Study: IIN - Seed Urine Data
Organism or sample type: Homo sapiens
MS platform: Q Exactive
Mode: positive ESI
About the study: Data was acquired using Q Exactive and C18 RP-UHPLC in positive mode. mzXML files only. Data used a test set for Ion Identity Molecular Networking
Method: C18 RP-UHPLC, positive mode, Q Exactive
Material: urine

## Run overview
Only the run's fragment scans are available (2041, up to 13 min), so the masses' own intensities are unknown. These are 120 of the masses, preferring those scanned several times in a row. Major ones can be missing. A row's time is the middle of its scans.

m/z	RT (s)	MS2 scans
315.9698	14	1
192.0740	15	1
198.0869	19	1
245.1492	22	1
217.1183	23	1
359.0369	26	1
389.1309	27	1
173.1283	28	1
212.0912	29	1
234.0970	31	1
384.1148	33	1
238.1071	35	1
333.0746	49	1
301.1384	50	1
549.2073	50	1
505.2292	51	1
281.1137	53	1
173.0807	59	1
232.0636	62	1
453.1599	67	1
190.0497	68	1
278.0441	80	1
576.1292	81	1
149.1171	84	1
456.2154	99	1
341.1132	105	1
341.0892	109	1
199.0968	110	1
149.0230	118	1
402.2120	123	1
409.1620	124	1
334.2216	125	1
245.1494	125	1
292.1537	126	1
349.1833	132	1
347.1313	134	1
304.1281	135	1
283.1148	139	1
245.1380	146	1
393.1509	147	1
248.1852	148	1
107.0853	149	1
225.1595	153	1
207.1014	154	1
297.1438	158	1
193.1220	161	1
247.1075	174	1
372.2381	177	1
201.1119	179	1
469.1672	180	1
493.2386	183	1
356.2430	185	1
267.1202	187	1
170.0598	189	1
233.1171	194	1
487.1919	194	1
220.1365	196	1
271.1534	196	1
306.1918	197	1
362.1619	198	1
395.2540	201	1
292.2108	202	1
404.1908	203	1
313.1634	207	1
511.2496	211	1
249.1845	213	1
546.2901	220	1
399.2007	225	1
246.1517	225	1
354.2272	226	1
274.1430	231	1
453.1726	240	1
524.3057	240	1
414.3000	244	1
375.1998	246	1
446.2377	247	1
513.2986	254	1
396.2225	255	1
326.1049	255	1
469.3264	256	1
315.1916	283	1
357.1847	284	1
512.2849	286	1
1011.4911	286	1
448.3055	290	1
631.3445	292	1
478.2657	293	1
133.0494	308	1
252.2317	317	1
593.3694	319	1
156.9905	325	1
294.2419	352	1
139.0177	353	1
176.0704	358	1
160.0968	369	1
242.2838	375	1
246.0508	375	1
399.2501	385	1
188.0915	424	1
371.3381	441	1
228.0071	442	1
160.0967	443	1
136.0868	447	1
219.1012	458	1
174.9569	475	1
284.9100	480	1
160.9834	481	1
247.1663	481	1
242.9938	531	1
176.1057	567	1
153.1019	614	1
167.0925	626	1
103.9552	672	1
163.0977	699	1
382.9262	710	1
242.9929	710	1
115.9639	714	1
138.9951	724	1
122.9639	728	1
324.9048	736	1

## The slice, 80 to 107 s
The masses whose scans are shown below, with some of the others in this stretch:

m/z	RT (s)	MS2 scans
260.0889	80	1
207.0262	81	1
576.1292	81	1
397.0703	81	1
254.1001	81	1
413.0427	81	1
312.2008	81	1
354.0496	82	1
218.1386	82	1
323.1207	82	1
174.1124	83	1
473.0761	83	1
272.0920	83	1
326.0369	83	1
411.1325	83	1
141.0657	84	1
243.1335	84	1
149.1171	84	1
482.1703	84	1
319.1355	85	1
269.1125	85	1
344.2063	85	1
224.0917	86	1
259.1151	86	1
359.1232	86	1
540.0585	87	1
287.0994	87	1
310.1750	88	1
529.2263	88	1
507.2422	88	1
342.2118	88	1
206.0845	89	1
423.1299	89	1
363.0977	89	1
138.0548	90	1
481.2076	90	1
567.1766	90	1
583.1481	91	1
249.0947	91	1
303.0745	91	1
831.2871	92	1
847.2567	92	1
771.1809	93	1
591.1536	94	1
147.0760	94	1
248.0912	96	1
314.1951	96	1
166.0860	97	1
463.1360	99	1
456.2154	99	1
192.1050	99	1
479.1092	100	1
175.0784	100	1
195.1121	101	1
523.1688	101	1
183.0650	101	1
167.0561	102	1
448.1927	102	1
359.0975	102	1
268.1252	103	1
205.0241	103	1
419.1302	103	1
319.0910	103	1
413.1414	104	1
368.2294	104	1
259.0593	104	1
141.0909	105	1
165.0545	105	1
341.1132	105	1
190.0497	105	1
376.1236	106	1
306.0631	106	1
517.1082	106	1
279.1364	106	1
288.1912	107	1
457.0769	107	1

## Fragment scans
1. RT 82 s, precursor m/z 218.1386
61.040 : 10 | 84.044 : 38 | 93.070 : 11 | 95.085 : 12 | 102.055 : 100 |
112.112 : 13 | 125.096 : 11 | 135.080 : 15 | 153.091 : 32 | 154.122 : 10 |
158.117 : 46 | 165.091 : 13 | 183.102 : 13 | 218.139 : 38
Ion formula C10H20NO4+; adduct and structure open. Likely class: Carboxylic acids and derivatives.
Peak formulas, by exact mass: 84.044 C4H6NO+ (C6H14O3 lost); 93.070 C7H9+; 95.085 C7H11+ (C3H9NO4 lost); 102.055 C4H8NO2+ (C6H12O2 lost); 112.112 C7H14N+ (C3H6O4 lost); 125.096 C8H13O+ (C2H7NO3 lost); 135.080 C9H11O+; 153.091 C9H13O2+; 154.122 C9H16NO+ (CH2O2 + H2O lost); 158.117 C8H16NO2+ (C2H4O2 lost); 165.091 C10H13O2+ (2 H2O + NH3 lost); 183.102 C10H15O3+ (H2O + NH3 lost); 218.139 C10H20NO4+ (precursor)

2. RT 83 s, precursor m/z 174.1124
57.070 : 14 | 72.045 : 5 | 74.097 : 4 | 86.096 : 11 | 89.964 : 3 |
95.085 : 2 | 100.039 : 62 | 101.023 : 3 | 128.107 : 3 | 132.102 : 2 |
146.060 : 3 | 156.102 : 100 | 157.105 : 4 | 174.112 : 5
Ion C8H16NO3+, likely [M+H]+ of C8H15NO3; structure open.
Structure candidates for C8H15NO3 [M+H]+, most likely first: 4-(butylamino)-4-oxobutanoic acid, CCCCNC(=O)CCC(=O)O 0.10; none of these 0.90
Peak formulas, by exact mass: 57.070 C4H9+ (C4H7NO3 lost); 72.045 C3H6NO+ (C5H10O2 lost); 86.096 C5H12N+ (C3H4O3 lost); 100.039 C4H6NO2+ (C4H10O lost); 156.102 C8H14NO2+ (H2O lost); 174.112 C8H16NO3+ (precursor)

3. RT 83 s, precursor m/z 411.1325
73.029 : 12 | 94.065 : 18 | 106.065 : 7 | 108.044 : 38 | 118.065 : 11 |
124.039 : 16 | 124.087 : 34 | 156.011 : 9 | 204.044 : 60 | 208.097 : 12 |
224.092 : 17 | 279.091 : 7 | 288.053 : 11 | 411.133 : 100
Ion C17H23N4O6S+, likely [M+H]+ of C17H22N4O6S; structure open.
Structure candidates for C17H22N4O6S [M+H]+, most likely first: Cc1cc(C)nc(NS(=O)(=O)c2ccc(NC3OCC(O)C(O)C3O)cc2)n1 (in silico) 0.22; none of these 0.78
Peak formulas, by exact mass: 73.029 C3H5O2+; 94.065 C6H8N+; 106.065 C7H8N+; 108.044 C6H6NO+; 118.065 C8H8N+; 124.039 C6H6NO2+; 124.087 C6H10N3+; 156.011 C6H6NO2S+; 208.097 C11H14NO3+; 224.092 C11H14NO4+ (C6H9N3O2S lost); 279.091 C12H15N4O2S+ (C5H8O4 lost); 288.053 C11H14NO6S+ (C6H9N3 lost); 411.133 C17H23N4O6S+ (precursor)

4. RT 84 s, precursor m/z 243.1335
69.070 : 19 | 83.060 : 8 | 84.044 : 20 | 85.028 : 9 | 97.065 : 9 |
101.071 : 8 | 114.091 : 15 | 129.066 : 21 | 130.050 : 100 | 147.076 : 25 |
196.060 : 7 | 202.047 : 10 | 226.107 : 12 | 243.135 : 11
Ion formula C11H19N2O4+; adduct and structure open. Likely class: Carboxylic acids and derivatives.
Peak formulas, by exact mass: 69.070 C5H9+ (C6H10N2O4 lost); 83.060 C4H7N2+ (C7H12O4 lost); 84.044 C4H6NO+ (C7H13NO3 lost); 85.028 C4H5O2+ (C7H14N2O2 lost); 97.065 C6H9O+ (C5H10N2O3 lost); 101.071 C4H9N2O+ (C7H10O3 lost); 114.091 C6H12NO+ (C5H7NO3 lost); 129.066 C5H9N2O2+ (C6H10O2 lost); 130.050 C5H8NO3+ (C6H11NO lost); 147.076 C5H11N2O3+ (C6H8O lost); 226.107 C11H16NO4+ (NH3 lost); 243.135 C11H19N2O4+ (precursor)

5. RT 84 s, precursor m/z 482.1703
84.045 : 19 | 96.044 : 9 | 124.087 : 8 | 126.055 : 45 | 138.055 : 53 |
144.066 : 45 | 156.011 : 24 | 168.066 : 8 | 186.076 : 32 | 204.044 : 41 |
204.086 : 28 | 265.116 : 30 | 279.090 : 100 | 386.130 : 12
[M+H]+ of C20H27N5O7S; a weak lead is CC(=O)NC1C(Nc2ccc(S(=O)(=O)Nc3nc(C)cc(C)n3)cc2)OC(CO)C(O)C1O or something close to it. Likely class: Benzene and substituted derivatives.
Structure candidates for C20H27N5O7S [M+H]+, most likely first: CC(=O)NC1C(Nc2ccc(S(=O)(=O)Nc3nc(C)cc(C)n3)cc2)OC(CO)C(O)C1O 0.40; none of these 0.60
Peak formulas, by exact mass: 84.045 C4H6NO+; 96.044 C5H6NO+; 124.087 C6H10N3+; 126.055 C6H8NO2+; 138.055 C7H8NO2+; 144.066 C6H10NO3+; 156.011 C6H6NO2S+; 168.066 C8H10NO3+; 204.086 C8H14NO5+; 279.090 C12H15N4O2S+

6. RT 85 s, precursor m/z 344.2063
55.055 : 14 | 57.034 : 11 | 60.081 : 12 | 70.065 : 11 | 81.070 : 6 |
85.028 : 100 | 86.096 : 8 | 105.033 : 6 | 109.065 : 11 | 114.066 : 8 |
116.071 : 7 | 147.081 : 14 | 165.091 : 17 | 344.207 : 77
Lipid: CAR 10:2;O2 (C17H29NO6, [M+H]+).
Peak formulas, by exact mass: 55.055 C4H7+; 57.034 C3H5O+; 60.081 C3H10N+; 70.065 C4H8N+; 81.070 C6H9+; 85.028 C4H5O2+; 86.096 C5H12N+; 105.033 C7H5O+; 109.065 C7H9O+; 116.071 C5H10NO2+; 147.081 C10H11O+; 165.091 C10H13O2+ (C7H17NO4 lost); 344.207 C17H30NO6+ (precursor)

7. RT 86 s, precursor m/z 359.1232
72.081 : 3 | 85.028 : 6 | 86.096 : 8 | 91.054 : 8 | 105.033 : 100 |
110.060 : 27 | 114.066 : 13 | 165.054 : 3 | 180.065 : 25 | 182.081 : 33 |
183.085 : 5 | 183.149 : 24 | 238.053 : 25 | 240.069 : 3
Formula candidates: C18H19N2O6+ 0.76. If right, neutral C18H18N2O6, [M+H]+. Assuming C18H19N2O6+: fragments: 182.081 C9H12NO3+, 180.065 C9H10NO3+, 110.060 C6H8NO+, 105.033 C7H5O+, 91.054 C7H7+, 86.096 C5H12N+, 85.028 C4H5O2+.

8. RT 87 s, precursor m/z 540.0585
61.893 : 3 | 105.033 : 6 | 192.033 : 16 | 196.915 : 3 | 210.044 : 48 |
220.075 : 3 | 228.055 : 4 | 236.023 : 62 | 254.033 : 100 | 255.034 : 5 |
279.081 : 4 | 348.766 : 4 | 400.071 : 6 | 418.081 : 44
Formula candidates: C25H21Cl2NNaO7+ 0.19.

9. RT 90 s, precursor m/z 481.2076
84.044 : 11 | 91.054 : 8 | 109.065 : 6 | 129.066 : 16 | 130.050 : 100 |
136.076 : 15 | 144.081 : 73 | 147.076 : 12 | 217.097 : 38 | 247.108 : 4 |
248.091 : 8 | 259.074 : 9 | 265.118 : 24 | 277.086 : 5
Fragments with one fitting formula: 147.076 C5H11N2O3+, 144.081 C10H10N+, 136.076 C8H10NO+, 130.050 C5H8NO3+, 129.066 C5H9N2O2+, 109.065 C7H9O+, 91.054 C7H7+, 84.044 C4H6NO+. Commonly read as 136.076 (tyrosine immonium), though other structures fit. Formula candidates: C25H29N4O6+ 0.13.

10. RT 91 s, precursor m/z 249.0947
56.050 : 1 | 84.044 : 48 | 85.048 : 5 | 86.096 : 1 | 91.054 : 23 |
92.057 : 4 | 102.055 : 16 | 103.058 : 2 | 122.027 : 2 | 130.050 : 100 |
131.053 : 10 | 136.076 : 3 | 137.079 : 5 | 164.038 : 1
[M+H-H2O]+ of C13H15NO5; a weak lead is N-Phenylacetylglutamic acid, O=C(O)CCC(NC(=O)Cc1ccccc1)C(=O)O or something close to it. Likely class: Carboxylic acids and derivatives. The selected precursor is its M+1 isotope peak.

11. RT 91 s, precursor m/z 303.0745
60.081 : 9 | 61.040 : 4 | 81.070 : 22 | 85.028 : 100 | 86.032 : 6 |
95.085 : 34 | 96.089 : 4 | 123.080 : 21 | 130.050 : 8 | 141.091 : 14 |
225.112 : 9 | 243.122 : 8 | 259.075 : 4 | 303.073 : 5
Fragments with one fitting formula: 141.091 C8H13O2+, 130.050 C5H8NO3+, 123.080 C8H11O+, 95.085 C7H11+, 85.028 C4H5O2+, 81.070 C6H9+, 60.081 C3H10N+. Commonly read as 85.028 (the acylcarnitine marker), though other structures fit.

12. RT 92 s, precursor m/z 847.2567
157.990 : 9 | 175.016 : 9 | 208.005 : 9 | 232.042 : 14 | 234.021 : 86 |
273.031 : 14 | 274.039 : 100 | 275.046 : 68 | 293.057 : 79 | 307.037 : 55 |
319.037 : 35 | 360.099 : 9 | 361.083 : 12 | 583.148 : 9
Tentatively N6-Threonylcarbamoyladenosine, CC(O)C(NC(=O)Nc1ncnc2c1ncn2C1OC(CO)C(O)C1O)C(=O)O (C15H20N6O8, [2M+Na]+). Likely class: Purine nucleosides. This ion alone may not settle the call.

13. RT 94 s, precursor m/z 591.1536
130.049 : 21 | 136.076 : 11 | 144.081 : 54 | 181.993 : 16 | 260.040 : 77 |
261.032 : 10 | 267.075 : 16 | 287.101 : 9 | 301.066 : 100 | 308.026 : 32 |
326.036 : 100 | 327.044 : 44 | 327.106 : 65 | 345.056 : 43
Fragments with one fitting formula: 144.081 C10H10N+, 136.076 C8H10NO+, 130.049 C5H8NO3+. Formula candidates: C18H32N4O16P+ 0.31.

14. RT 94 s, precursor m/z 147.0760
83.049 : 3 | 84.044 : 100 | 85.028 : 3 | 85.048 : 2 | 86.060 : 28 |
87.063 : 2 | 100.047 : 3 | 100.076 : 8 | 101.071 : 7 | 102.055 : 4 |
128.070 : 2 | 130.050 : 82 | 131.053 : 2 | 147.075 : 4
[M+H]+ of C5H10N2O3, probably Glutamine, NC(=O)CCC(N)C(=O)O. Likely class: Carboxylic acids and derivatives.
Structure candidates for C5H10N2O3 [M+H]+, most likely first: Glutamine, NC(=O)CCC(N)C(=O)O 0.89; none of these 0.11
Peak formulas, by exact mass: 84.044 C4H6NO+ (CH5NO2 lost); 86.060 C4H8NO+ (CH3NO2 lost); 101.071 C4H9N2O+ (CH2O2 lost); 102.055 C4H8NO2+ (CH3NO lost); 130.050 C5H8NO3+ (NH3 lost); 147.075 C5H11N2O3+ (precursor)

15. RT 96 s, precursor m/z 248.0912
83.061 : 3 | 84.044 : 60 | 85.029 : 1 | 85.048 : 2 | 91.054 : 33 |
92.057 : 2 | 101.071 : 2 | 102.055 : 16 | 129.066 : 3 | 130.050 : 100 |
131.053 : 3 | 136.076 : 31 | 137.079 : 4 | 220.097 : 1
[M+H-H2O]+ of C13H15NO5; a weak lead is N-Phenylacetylglutamic acid, O=C(O)CCC(NC(=O)Cc1ccccc1)C(=O)O or something close to it.
Structure candidates for C13H15NO5 [M+H-H2O]+, most likely first: N-Phenylacetylglutamic acid, O=C(O)CCC(NC(=O)Cc1ccccc1)C(=O)O 0.45; none of these 0.55
Peak formulas, by exact mass: 84.044 C4H6NO+ (C9H8O3 lost); 91.054 C7H7+ (C6H7NO4 lost); 102.055 C4H8NO2+ (C9H6O2 lost); 130.050 C5H8NO3+ (C8H6O lost); 136.076 C8H10NO+ (C5H4O3 lost)

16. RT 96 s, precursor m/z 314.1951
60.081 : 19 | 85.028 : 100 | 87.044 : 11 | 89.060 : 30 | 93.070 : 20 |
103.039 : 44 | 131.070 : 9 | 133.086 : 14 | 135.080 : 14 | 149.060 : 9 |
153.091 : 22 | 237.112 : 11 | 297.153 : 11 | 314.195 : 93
Fragments are those of a acylcarnitine. Mass fits CAR 9:2;O, C16H27NO5, as [M+H]+.
Peak formulas, by exact mass: 60.081 C3H10N+; 85.028 C4H5O2+; 87.044 C4H7O2+; 89.060 C4H9O2+; 93.070 C7H9+; 103.039 C4H7O3+; 131.070 C6H11O3+ (C10H17NO2 lost); 133.086 C6H13O3+ (C10H15NO2 lost); 135.080 C9H11O+ (C7H17NO4 lost); 149.060 C9H9O2+; 153.091 C9H13O2+ (C7H15NO3 lost); 237.112 C13H17O4+; 314.195 C16H28NO5+ (precursor)

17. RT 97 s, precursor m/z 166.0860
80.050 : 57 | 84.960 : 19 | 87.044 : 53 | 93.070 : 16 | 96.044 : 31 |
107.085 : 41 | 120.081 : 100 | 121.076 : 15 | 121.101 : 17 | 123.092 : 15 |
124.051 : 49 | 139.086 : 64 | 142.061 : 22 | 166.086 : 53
Ion formula C9H12NO2+; adduct and structure open.
Peak formulas, by exact mass: 80.050 C5H6N+ (C4H6O2 lost); 87.044 C4H7O2+ (C5H5N lost); 93.070 C7H9+ (C2H3NO2 lost); 96.044 C5H6NO+ (C4H6O lost); 107.085 C8H11+ (CHNO2 lost); 120.081 C8H10N+ (CH2O2 lost); 166.086 C9H12NO2+ (precursor)

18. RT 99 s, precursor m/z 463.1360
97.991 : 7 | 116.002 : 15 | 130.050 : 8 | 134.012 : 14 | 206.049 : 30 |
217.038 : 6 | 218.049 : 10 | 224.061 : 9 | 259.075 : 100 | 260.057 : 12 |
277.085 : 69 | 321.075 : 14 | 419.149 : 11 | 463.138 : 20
Precursor loses C8H13NO5 to 260.057. Fragments with one fitting formula: 130.050 C5H8NO3+.

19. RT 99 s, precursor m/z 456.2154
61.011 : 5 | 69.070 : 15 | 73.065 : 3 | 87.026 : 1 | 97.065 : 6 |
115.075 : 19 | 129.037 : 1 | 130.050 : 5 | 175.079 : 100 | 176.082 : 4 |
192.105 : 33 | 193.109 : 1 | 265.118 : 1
Formula candidates: C21H34N3O6S+ 0.61. If right, neutral C21H33N3O6S, [M+H]+. Assuming C21H34N3O6S+: assigned product ions: 192.105 C8H18NO2S+, 175.079 C8H15O2S+, 130.050 C5H8NO3+, 115.075 C6H11O2+, 97.065 C6H9O+, 69.070 C5H9+, 61.011 C2H5S+.

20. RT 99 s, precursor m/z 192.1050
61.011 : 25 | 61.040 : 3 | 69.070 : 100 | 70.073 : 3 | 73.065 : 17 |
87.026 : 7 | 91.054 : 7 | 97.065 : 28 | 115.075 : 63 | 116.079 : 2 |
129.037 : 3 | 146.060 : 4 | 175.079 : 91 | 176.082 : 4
Ion formula C8H18NO2S+; adduct and structure open.
Peak formulas, by exact mass: 61.011 C2H5S+ (C6H13NO2 lost); 69.070 C5H9+ (C3H9NO2S lost); 73.065 C4H9O+ (C4H9NOS lost); 87.026 C4H7S+ (C4H11NO2 lost); 91.054 C7H7+; 97.065 C6H9O+; 115.075 C6H11O2+ (C2H7NS lost); 175.079 C8H15O2S+ (NH3 lost)

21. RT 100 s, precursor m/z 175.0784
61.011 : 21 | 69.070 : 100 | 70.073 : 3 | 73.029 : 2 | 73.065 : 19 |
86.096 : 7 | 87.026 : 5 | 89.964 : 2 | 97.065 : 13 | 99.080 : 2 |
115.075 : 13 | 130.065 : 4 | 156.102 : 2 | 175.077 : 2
Ion formula C8H15O2S+; adduct and structure open.
Peak formulas, by exact mass: 61.011 C2H5S+ (C6H10O2 lost); 69.070 C5H9+ (C3H6O2S lost); 73.065 C4H9O+ (C4H6OS lost); 87.026 C4H7S+ (C4H8O2 lost); 97.065 C6H9O+ (C2H6OS lost); 115.075 C6H11O2+ (C2H4S lost); 175.077 C8H15O2S+ (precursor)

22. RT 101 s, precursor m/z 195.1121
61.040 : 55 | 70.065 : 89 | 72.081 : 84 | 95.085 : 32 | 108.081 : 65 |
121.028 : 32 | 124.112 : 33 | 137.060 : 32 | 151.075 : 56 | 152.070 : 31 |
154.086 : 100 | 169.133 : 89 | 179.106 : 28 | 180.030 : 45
Ion formula probably C10H15N2O2+.
Peak formulas, by exact mass: 70.065 C4H8N+ (C6H7NO2 lost); 72.081 C4H10N+ (C6H5NO2 lost); 95.085 C7H11+ (C3H4N2O2 lost); 108.081 C7H10N+ (C3H5NO2 lost); 121.028 C7H5O2+ (C3H10N2 lost); 124.112 C8H14N+ (C2HNO2 lost); 137.060 C8H9O2+ (C2H6N2 lost); 151.075 C9H11O2+ (CH4N2 lost); 152.070 C8H10NO2+ (C2H5N lost); 154.086 C8H12NO2+ (C2H3N lost)

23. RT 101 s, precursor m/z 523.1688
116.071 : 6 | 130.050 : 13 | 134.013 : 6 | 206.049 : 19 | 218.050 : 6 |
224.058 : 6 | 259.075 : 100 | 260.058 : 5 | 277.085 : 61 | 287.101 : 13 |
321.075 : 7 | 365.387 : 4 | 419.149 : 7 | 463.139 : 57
Fragments with one fitting formula: 130.050 C5H8NO3+, 116.071 C5H10NO2+.

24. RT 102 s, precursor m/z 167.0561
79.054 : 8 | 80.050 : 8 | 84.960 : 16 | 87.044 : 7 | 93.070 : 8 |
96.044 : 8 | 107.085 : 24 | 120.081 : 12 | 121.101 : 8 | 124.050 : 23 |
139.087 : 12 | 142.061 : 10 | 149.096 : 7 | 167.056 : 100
Ion C6H7N4O2+, likely [M+H]+ of C6H6N4O2; structure open.

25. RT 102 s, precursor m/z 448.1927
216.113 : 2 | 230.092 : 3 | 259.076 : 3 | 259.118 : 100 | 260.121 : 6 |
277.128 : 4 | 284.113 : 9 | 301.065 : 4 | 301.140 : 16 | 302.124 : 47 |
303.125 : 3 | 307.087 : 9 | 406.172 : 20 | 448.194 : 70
Tentatively NC1=NC2NCC(CNc3ccc(C(=O)NC(CCC(=O)O)C(=O)O)cc3)NC2C(=O)N1 (C19H25N7O6, [M+H]+).
Structure candidates for C19H25N7O6 [M+H]+, most likely first: NC1=NC2NCC(CNc3ccc(C(=O)NC(CCC(=O)O)C(=O)O)cc3)NC2C(=O)N1 0.58; none of these 0.42
Peak formulas, by exact mass: 302.124 C14H16N5O3+ (C5H10N2O3 lost); 406.172 C18H24N5O6+ (CH2N2 lost); 448.194 C19H26N7O6+ (precursor)

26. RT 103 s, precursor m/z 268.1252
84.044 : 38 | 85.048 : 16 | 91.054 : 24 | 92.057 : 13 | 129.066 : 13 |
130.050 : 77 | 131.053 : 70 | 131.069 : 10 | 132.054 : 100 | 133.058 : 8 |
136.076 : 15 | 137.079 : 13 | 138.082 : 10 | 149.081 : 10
Fragments with one fitting formula: 130.050 C5H8NO3+, 129.066 C5H9N2O2+, 84.044 C4H6NO+. Commonly read as 84.044 (glutamate or glutamine fragment), though other structures fit.

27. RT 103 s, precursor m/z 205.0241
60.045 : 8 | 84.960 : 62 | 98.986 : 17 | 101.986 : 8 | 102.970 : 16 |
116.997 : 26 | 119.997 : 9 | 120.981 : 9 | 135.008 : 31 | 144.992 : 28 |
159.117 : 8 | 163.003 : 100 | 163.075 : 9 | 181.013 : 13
Probably not a sample metabolite as such: calcium adduct ion, CaC3H9N4O4+.

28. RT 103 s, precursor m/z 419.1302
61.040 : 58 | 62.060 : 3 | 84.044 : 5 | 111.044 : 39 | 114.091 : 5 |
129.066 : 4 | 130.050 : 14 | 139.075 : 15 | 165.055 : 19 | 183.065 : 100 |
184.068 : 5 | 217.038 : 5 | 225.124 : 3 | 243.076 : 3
Fragments with one fitting formula: 130.050 C5H8NO3+, 114.091 C6H12NO+, 111.044 C6H7O2+, 84.044 C4H6NO+.

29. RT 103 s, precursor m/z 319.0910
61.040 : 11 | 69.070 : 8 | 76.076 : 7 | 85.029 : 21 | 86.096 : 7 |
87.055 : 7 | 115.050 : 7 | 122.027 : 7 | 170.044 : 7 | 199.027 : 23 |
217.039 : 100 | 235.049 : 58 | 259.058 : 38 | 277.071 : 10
Fragments with one fitting formula: 115.050 C4H7N2O2+, 87.055 C3H7N2O+, 86.096 C5H12N+, 85.029 C4H5O2+, 76.076 C3H10NO+, 69.070 C5H9+.

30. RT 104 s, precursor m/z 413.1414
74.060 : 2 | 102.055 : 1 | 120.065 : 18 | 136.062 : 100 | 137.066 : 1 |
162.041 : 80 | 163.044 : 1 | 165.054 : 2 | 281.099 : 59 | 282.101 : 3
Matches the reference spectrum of N6-Threonylcarbamoyladenosine. Formula C15H20N6O8, ion [M+H]+, structure CC(O)C(NC(=O)Nc1ncnc2c1ncn2C1OC(CO)C(O)C1O)C(=O)O. (Nucleosides, nucleotides, and analogues > Purine nucleosides).
Peak formulas, by exact mass: 74.060 C3H8NO+; 102.055 C4H8NO2+; 120.065 C4H10NO3+ from *NC(C(=O)O)C(C)O; 136.062 C5H6N5+ protonated adenine; 162.041 C6H4N5O+; 281.099 C10H13N6O4+ from *n1cnc2c(NC(=O)NC(C(=O)O)C(C)O)ncnc21

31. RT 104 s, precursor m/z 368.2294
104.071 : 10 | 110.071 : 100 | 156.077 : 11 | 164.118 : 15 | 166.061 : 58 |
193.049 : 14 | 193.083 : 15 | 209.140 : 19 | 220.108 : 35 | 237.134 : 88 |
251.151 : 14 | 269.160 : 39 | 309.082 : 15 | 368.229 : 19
[M+H]+ of C17H29N5O4; a weak lead is CC(C)CC(NC(=O)C(Cc1cnc[nH]1)NC(=O)C(N)C(C)C)C(=O)O or something close to it. Likely class: Polypeptides.
Peak formulas, by exact mass: 104.071 C4H10NO2+; 110.071 C5H8N3+; 156.077 C6H10N3O2+; 164.118 C9H14N3+; 166.061 C7H8N3O2+; 193.049 C10H9O4+ (C7H21N5 lost); 209.140 C10H17N4O+ (C7H13NO3 lost); 220.108 C11H14N3O2+ (C6H16N2O2 lost); 237.134 C11H17N4O2+ (C6H13NO2 lost); 251.151 C12H19N4O2+ (C5H11NO2 lost); 269.160 C12H21N4O3+ (C5H9NO lost); 368.229 C17H30N5O4+ (precursor)

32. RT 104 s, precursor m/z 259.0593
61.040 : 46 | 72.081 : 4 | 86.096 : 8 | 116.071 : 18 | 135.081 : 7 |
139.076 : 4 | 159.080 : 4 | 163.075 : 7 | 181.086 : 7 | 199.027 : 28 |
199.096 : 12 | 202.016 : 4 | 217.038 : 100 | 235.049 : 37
Fragments with one fitting formula: 135.081 C9H11O+, 116.071 C5H10NO2+.

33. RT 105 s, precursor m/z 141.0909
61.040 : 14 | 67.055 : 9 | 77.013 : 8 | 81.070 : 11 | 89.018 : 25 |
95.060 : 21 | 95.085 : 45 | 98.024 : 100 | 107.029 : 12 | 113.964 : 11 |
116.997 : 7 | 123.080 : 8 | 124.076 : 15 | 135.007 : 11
Ion C8H13O2+, likely [M+H]+ of C8H12O2; structure open. Some main peaks are unassigned, so the spectrum may be mixed.

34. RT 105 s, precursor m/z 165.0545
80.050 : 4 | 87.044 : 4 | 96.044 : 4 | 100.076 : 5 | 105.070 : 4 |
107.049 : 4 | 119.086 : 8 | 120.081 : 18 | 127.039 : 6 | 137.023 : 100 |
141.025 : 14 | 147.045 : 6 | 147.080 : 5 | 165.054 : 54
Precursor loses C2H4 to 137.023. Formula candidates: C9H9O3+ 0.89. Assuming C9H9O3+: assigned ions: 147.045 C9H7O2+, 137.023 C7H5O3+, 127.039 C6H7O3+, 107.049 C7H7O+.

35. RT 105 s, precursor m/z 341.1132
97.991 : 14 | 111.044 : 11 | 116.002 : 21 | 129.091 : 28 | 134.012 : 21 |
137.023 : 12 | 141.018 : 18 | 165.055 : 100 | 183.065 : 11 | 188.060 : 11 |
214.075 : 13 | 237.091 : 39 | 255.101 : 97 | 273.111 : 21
Likely metal adduct ion.

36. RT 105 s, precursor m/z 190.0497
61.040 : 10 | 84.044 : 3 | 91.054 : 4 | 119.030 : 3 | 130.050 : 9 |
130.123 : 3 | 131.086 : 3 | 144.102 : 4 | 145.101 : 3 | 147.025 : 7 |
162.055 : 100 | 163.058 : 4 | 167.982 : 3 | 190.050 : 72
Ion C10H8NO3+, likely [M+H]+ of C10H7NO3; structure open.
Structure candidates for C10H7NO3 [M+H]+, most likely first: Kynurenic acid, O=C(O)c1cc(=O)c2ccccc2[nH]1 0.36; 8-hydroxy-2-quinolinecarboxylic acid, O=C(O)c1ccc2cccc(O)c2n1 0.04; none of these 0.60
Peak formulas, by exact mass: 91.054 C7H7+ (C3HNO3 lost); 162.055 C9H8NO2+ (CO lost); 190.050 C10H8NO3+ (precursor)

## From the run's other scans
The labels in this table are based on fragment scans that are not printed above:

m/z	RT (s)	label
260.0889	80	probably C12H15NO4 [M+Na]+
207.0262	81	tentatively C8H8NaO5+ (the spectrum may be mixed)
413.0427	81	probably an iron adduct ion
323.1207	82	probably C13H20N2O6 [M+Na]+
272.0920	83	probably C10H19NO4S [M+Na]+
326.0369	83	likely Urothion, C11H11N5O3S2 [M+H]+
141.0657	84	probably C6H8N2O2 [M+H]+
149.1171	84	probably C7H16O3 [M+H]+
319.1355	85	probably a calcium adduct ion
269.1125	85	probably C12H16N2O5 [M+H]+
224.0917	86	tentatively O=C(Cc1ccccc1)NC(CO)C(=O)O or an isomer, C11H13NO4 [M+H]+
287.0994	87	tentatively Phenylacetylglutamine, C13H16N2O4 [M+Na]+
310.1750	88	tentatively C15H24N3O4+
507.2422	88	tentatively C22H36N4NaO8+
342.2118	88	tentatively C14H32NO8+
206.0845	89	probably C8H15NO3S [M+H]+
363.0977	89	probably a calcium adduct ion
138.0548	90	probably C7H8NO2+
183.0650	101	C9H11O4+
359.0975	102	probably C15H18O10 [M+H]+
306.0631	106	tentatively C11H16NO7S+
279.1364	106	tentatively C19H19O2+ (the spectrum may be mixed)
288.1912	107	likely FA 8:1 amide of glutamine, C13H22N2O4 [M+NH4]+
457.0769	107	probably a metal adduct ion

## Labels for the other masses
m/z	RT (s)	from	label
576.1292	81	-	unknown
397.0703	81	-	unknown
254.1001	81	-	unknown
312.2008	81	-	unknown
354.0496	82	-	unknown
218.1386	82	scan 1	C10H20NO4+
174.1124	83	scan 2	probably C8H15NO3 [M+H]+
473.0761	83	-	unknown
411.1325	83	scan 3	probably C17H22N4O6S [M+H]+
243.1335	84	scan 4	C11H19N2O4+
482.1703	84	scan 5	tentatively CC(=O)NC1C(Nc2ccc(S(=O)(=O)Nc3nc(C)cc(C)n3)cc2)OC(CO)C(O)C1O or an isomer, C20H27N5O7S [M+H]+
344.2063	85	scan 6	CAR 10:2;O2, C17H29NO6 [M+H]+
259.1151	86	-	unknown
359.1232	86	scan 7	unknown
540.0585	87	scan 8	unknown
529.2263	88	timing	probably [2M+H]+ of the molecule that gives 287.0994 (tentatively Phenylacetylglutamine)
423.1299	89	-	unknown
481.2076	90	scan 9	unknown
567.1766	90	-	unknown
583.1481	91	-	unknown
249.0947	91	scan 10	perhaps an isotope peak of C13H14NO4+
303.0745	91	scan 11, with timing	probably [M+K]+ of the molecule that gives 287.0994 (tentatively Phenylacetylglutamine)
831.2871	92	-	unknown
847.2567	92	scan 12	tentatively N6-Threonylcarbamoyladenosine, C15H20N6O8 [2M+Na]+
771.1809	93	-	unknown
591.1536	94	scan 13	unknown
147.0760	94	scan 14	likely Glutamine, C5H10N2O3 [M+H]+
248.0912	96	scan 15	tentatively N-Phenylacetylglutamic acid or an isomer, C13H15NO5 [M+H-H2O]+
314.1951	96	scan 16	CAR 9:2;O, C16H27NO5 [M+H]+
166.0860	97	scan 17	C9H12NO2+
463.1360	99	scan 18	unknown
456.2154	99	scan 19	unknown
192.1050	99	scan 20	C8H18NO2S+
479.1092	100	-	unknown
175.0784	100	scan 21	C8H15O2S+
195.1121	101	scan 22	tentatively C10H15N2O2+
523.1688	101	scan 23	unknown
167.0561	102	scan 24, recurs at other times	probably C6H6N4O2 [M+H]+ (perhaps background, or a peak's tail)
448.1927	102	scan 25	tentatively NC1=NC2NCC(CNc3ccc(C(=O)NC(CCC(=O)O)C(=O)O)cc3)NC2C(=O)N1, C19H25N7O6 [M+H]+
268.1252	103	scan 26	unknown
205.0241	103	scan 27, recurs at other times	probably a calcium adduct ion (perhaps background, or a peak's tail)
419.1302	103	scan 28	unknown
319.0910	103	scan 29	unknown
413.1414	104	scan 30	putatively N6-Threonylcarbamoyladenosine, C15H20N6O8 [M+H]+
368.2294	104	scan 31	tentatively CC(C)CC(NC(=O)C(Cc1cnc[nH]1)NC(=O)C(N)C(C)C)C(=O)O or an isomer, C17H29N5O4 [M+H]+
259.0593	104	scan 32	unknown
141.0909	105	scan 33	probably C8H12O2 [M+H]+ (the spectrum may be mixed)
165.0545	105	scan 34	unknown
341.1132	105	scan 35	probably a metal adduct ion
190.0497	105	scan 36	probably C10H7NO3 [M+H]+
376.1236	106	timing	probably [M+NH4]+ of the molecule that gives 359.0975 (C15H18O10)
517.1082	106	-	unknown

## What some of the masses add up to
- At 87 s, 3 masses probably come from one molecule, tentatively Phenylacetylglutamine (C13H16N2O4): 287.0994 [M+Na]+, 303.0745 [M+K]+ and 529.2263 [2M+H]+.
- At 102 s, 2 masses probably come from one molecule, C15H18O10: 359.0975 [M+H]+ and 376.1236 [M+NH4]+.